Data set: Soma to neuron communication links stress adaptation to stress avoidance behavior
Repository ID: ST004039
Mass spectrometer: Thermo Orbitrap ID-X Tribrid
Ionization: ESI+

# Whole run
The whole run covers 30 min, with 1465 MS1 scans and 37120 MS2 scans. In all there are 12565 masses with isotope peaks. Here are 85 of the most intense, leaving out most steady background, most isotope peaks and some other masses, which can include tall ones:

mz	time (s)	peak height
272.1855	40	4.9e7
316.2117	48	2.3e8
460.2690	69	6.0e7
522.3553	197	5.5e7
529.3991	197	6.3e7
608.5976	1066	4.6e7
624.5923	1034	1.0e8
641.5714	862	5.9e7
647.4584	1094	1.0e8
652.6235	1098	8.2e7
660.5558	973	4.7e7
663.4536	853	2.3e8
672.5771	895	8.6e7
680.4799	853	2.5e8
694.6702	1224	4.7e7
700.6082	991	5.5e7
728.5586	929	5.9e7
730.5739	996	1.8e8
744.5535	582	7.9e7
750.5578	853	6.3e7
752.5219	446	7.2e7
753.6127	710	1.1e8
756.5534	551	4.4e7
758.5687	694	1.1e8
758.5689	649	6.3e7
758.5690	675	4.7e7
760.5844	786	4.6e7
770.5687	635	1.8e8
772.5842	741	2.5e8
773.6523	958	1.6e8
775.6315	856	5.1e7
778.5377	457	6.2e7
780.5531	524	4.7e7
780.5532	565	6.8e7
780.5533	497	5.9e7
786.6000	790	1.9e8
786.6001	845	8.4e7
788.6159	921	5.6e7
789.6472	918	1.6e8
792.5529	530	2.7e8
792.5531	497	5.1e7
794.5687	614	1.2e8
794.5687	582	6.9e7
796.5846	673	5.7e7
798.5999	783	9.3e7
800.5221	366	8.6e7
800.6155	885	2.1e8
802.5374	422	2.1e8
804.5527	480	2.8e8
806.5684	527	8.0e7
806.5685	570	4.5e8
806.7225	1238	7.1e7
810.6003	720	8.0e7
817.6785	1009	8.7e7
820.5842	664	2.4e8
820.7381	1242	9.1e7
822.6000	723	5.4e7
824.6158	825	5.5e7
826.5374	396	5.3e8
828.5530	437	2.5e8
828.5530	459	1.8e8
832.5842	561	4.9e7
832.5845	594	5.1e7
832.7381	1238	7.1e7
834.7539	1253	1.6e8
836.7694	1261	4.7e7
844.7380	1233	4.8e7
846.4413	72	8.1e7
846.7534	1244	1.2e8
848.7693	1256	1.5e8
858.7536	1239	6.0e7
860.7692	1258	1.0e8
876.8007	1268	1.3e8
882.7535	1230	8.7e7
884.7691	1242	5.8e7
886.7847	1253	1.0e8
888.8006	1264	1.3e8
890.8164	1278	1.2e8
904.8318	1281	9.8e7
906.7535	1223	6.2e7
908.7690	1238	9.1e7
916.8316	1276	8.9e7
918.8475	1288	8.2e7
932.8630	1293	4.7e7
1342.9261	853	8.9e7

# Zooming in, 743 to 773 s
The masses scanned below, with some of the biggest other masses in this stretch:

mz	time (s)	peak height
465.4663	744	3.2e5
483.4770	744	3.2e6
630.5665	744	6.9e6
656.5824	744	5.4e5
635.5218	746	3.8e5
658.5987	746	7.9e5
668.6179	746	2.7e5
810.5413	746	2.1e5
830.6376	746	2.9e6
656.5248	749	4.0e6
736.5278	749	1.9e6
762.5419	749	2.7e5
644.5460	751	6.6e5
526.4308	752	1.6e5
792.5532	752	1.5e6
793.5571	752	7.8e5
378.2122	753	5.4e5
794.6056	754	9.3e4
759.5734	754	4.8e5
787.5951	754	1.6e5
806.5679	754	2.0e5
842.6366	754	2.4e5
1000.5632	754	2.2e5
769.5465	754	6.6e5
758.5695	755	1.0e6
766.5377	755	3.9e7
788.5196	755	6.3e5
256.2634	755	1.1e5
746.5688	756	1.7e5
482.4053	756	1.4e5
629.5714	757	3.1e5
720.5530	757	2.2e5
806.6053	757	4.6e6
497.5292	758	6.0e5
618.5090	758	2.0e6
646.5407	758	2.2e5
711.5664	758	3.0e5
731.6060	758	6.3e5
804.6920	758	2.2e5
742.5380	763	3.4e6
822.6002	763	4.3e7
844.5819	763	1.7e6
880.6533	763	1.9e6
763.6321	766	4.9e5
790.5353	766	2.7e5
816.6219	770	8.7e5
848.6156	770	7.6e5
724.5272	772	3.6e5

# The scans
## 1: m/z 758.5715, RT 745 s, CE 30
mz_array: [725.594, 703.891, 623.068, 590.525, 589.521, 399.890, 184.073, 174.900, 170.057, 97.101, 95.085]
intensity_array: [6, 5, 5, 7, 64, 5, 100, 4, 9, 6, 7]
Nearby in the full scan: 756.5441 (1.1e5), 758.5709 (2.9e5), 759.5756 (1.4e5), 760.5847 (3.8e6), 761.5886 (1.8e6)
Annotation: PC 34:2, C42H80NO8P, [M+H]+; phosphatidylcholine by its class-specific fragments.
Peaks: 589.521: C41H67NO+• | 184.073: C5H15NO4P+ | 170.057: C4H13NO4P+ | 97.101: C7H13+ | 95.085: C7H11+

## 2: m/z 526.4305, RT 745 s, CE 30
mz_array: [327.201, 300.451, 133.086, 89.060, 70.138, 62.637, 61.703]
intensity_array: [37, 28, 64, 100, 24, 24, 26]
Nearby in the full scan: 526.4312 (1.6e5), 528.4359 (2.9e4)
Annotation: Likely formula C27H56O8 ([M+NH4]+, ion C27H60NO8+). Likely class: Organooxygen compounds.
Peaks: 327.201: C14H31O8+

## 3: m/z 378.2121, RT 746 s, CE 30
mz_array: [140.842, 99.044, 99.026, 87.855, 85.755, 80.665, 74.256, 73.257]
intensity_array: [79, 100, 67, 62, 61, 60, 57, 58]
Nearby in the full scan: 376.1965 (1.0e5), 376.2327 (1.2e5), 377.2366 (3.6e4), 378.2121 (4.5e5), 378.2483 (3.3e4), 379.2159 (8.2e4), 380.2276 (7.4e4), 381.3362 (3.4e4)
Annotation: Tentative composition C17H32NO8+. This scan alone may not settle the call. Some main peaks are unassigned, so the spectrum may be mixed.

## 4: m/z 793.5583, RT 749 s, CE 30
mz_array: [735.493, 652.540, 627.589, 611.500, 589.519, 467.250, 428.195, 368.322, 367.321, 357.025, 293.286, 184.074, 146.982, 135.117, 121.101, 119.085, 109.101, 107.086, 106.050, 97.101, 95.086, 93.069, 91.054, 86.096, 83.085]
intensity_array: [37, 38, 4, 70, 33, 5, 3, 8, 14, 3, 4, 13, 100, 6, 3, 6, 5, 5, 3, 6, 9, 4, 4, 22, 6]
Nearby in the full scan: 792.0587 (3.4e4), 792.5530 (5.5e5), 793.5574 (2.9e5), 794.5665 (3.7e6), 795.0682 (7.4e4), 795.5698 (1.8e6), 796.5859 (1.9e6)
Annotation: Tentative composition C45H79NO8P+. What was isolated is the M+1 isotope of that ion.

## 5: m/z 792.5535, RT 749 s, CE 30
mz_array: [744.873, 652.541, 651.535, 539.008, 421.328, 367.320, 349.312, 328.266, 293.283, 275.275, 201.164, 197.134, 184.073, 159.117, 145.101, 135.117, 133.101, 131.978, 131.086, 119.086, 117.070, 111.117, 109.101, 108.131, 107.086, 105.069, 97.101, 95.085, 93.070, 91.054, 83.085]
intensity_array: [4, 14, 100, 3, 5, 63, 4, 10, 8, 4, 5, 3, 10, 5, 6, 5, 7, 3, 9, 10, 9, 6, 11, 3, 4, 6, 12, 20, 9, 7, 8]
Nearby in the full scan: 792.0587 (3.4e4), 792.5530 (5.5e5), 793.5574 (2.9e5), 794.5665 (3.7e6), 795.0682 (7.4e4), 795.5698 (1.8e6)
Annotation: The ion is C45H79NO8P+. Likely class: Glycerophospholipids.
Peaks: 652.541: C39H75NO4P+ | 651.535: C43H71O4+ | 367.320: C23H43O3+ | 293.283: C20H37O+ | 201.164: C15H21+ | 184.073: C5H15NO4P+ | 159.117: C12H15+ | 145.101: C11H13+ | 135.117: C10H15+ | 133.101: C10H13+ | 131.086: C10H11+ | 119.086: C9H11+ | 117.070: C9H9+ | 111.117: C8H15+ | 109.101: C8H13+ | 107.086: C8H11+ | 105.069: C8H9+ | 97.101: C7H13+ | 95.085: C7H11+ | 93.070: C7H9+ | 91.054: C7H7+ | 83.085: C6H11+

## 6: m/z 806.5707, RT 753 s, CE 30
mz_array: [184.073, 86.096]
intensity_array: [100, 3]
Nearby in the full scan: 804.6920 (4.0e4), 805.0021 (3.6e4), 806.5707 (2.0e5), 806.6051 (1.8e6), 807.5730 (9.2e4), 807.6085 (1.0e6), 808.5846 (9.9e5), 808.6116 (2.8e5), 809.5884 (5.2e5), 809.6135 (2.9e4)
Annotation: [M+H]+ of PC 38:6, C46H80NO8P.
Peaks: 184.073: C5H15NO4P+

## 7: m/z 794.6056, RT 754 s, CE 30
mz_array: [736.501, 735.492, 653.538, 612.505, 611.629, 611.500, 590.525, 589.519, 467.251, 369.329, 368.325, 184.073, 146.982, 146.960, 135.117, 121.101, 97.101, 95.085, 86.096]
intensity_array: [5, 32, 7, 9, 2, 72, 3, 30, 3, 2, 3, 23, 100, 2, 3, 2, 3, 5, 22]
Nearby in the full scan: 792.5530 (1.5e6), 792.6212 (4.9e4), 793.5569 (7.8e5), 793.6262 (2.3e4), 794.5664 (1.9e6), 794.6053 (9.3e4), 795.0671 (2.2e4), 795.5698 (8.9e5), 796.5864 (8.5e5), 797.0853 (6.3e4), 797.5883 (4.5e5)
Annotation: Tentative composition C46H85NO7P+. The spectrum may be mixed.
Peaks: 589.519: C38H69O4+ | 184.073: C5H15NO4P+ | 95.085: C7H11+ | 86.096: C5H12N+

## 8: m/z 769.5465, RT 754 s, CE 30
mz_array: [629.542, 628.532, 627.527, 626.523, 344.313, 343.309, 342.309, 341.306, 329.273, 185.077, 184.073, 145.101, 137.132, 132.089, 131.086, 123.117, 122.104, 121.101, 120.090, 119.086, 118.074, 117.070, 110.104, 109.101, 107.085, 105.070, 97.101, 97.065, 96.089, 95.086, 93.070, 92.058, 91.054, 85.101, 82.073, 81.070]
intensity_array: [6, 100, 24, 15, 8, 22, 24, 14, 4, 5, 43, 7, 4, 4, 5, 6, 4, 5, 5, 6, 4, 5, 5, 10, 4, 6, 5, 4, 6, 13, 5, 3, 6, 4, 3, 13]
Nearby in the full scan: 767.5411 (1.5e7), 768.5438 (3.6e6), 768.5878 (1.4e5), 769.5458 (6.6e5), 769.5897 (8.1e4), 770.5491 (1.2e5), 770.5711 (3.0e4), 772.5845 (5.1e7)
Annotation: Fragments with one fitting formula: 145.101 C11H13+, 123.117 C9H15+, 121.101 C9H13+, 117.070 C9H9+, 109.101 C8H13+, 95.086 C7H11+, 93.070 C7H9+, 91.054 C7H7+, 81.070 C6H9+.

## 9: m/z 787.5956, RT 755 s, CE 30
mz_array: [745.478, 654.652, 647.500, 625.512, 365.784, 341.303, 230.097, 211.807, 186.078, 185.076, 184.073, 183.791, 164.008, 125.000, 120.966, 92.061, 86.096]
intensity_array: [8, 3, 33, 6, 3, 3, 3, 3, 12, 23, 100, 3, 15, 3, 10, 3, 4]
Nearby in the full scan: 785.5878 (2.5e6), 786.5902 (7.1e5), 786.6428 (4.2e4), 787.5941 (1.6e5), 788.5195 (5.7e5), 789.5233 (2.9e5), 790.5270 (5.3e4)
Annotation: Tentatively the lipid PC 33:1 (C41H80NO8P, [M+CH3CN+H]+). Another ion of the same compound would help confirm this.
Peaks: 647.500: C36H72O7P+ | 184.073: C5H15NO4P+

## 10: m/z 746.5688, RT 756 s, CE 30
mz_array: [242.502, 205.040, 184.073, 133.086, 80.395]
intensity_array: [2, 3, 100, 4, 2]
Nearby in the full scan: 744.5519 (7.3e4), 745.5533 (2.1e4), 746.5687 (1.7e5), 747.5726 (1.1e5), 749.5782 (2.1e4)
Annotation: Likely formula C41H80NO8P ([M+H]+, ion C41H81NO8P+). Likely class: Glycerophospholipids.
Peaks: 184.073: C5H15NO4P+

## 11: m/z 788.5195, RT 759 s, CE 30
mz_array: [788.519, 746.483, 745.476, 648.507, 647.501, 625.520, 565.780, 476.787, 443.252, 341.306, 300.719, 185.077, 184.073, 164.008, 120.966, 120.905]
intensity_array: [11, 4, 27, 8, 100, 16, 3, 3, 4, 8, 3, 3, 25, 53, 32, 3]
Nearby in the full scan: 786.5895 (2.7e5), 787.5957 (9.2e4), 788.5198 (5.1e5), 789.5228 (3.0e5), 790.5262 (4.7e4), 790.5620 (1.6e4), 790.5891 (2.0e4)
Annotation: Tentative composition C43H76NNaO8P+.
Peaks: 788.519: C43H76NNaO8P+ precursor | 745.476: C41H71NaO8P+ (C2H5N lost) | 648.507: C37H72NNaO4P+ | 164.008: C2H8NNaO4P+

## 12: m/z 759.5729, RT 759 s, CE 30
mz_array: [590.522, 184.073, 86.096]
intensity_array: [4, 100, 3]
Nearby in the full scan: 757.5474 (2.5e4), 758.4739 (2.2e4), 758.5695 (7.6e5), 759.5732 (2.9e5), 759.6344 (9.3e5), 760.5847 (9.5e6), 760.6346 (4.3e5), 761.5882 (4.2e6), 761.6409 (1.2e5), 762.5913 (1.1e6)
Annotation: Tentatively the lipid PC 34:2 (C42H80NO8P, [M+H]+). What was isolated is the M+1 isotope of that ion. The spectrum may be mixed.

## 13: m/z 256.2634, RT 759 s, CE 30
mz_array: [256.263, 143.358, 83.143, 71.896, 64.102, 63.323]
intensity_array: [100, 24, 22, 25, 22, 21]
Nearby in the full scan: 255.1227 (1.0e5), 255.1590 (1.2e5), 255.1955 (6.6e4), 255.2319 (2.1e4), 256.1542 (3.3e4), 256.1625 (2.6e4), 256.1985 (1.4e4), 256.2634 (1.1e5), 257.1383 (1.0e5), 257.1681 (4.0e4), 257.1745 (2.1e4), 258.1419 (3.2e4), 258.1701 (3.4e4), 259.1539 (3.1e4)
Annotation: The ion is C16H34NO+. Possibly formed in the source. Some main peaks are unassigned, so the spectrum may be mixed.

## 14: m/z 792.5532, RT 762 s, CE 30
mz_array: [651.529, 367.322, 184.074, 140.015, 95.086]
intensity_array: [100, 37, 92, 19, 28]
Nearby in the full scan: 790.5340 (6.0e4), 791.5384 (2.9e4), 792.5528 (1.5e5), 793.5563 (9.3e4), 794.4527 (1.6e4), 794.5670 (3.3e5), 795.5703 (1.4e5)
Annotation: The ion is C45H79NO8P+. Likely class: Glycerophospholipids.
Peaks: 367.322: C26H41N+• | 184.074: C5H15NO4P+ | 95.086: C7H11+

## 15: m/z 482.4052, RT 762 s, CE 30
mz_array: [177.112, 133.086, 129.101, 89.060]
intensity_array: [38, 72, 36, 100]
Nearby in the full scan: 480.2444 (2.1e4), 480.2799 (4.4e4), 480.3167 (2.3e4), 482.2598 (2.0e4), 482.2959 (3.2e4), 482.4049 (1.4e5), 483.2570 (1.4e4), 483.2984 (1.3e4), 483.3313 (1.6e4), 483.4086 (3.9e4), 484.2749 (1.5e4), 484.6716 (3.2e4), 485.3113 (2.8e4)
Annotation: Likely formula C25H52O7 ([M+NH4]+, ion C25H56NO7+). Likely class: Organooxygen compounds. This scan alone may not settle the call.
Ranked candidates for C25H52O7 [M+NH4]+: 0.22 CCCCCCCCCCCCCOCCOCCOCCOCCOCCOCCO | 0.06 CCCCCCCCCCCC(C)OCCOCCOCCOCCOCCOCCO (in silico) | 0.72 not listed

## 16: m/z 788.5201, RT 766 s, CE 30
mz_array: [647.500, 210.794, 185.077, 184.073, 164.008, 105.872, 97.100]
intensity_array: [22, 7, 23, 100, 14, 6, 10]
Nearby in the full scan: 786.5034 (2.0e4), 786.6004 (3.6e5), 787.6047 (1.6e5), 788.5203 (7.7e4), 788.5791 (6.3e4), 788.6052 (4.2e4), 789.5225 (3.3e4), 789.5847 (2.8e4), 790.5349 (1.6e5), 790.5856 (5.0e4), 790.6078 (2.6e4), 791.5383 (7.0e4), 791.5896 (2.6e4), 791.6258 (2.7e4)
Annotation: The ion is C45H75NO8P+. This scan alone may not settle the call. The spectrum may be mixed.
Peaks: 184.073: C5H15NO4P+ | 97.100: C7H13+

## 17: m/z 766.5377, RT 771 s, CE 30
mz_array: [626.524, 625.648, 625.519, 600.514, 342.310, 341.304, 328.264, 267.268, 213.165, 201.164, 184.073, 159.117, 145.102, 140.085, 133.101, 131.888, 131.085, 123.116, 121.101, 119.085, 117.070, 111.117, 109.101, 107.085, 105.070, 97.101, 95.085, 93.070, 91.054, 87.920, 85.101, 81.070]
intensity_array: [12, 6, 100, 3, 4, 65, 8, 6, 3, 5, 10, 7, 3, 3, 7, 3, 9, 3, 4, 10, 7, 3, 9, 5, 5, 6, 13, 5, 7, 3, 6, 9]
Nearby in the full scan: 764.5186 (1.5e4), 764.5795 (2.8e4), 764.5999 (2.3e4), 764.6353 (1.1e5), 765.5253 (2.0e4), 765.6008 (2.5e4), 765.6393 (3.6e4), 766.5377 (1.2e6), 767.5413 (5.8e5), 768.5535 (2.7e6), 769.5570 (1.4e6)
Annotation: The ion is C43H77NO8P+. Likely class: Glycerophospholipids.
Peaks: 625.519: C41H69O4+ | 341.304: C21H41O3+ | 328.264: C22H34NO+ | 267.268: C18H35O+ | 201.164: C15H21+ | 184.073: C5H15NO4P+ | 159.117: C12H15+ | 133.101: C10H13+ | 131.085: C10H11+ | 121.101: C9H13+ | 119.085: C9H11+ | 117.070: C9H9+ | 109.101: C8H13+ | 107.085: C8H11+ | 105.070: C8H9+ | 97.101: C7H13+ | 95.085: C7H11+ | 93.070: C7H9+ | 91.054: C7H7+ | 85.101: C6H13+ | 81.070: C6H9+

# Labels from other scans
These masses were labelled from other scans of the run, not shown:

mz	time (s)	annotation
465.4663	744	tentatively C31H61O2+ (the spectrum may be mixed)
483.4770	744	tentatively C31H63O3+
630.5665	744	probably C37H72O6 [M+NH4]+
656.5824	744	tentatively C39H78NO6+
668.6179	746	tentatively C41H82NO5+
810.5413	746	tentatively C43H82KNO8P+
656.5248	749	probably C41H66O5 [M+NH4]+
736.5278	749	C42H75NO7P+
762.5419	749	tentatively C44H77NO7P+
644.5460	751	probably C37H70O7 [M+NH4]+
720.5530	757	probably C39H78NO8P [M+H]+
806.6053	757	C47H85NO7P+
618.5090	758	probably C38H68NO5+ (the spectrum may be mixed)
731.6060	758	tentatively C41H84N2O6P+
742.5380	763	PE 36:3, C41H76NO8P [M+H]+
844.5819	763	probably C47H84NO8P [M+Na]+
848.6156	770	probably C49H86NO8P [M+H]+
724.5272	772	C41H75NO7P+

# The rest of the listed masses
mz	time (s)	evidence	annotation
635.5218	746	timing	probably [M+Na]+ of the molecule that gives 630.5665 (C37H72O6)
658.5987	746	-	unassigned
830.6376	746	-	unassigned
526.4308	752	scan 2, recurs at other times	probably C27H56O8 [M+NH4]+ (perhaps background, or a peak's tail)
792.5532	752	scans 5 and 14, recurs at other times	C45H79NO8P+ (perhaps background, or a peak's tail)
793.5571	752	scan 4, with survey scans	probably an isotope peak of 792.5532
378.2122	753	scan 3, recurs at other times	tentatively C17H32NO8+ (the spectrum may be mixed) (perhaps background, or a peak's tail)
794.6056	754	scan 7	tentatively C46H85NO7P+ (the spectrum may be mixed)
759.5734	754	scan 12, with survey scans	probably an isotope peak of 758.5695
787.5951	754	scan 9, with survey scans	probably an isotope peak of 784.5844, and not the ion that its scan alone suggests
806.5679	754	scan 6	PC 38:6, C46H80NO8P [M+H]+
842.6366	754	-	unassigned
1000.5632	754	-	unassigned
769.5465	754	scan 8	unassigned
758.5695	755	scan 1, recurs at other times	PC 34:2, C42H80NO8P [M+H]+ (perhaps background, or a peak's tail)
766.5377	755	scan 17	C43H77NO8P+
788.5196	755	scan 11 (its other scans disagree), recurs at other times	tentatively C43H76NNaO8P+ (perhaps background, or a peak's tail)
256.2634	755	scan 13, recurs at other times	probably C16H34NO+ (the spectrum may be mixed) (perhaps background, or a peak's tail)
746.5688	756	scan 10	probably C41H80NO8P [M+H]+
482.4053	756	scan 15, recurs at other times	probably C25H52O7 [M+NH4]+ (perhaps background, or a peak's tail)
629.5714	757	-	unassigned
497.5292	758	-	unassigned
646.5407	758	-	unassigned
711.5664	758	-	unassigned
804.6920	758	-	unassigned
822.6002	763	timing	probably [M+H]+ of the molecule that gives 844.5819 (C47H84NO8P)
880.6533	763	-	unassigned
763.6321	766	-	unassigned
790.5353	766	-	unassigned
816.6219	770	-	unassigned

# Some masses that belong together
- At 744 s, 2 masses probably come from one molecule, C37H72O6: 630.5665 [M+NH4]+ and 635.5218 [M+Na]+.
- At 763 s, 2 masses probably come from one molecule, C47H84NO8P: 844.5819 [M+Na]+ and 822.6002 [M+H]+.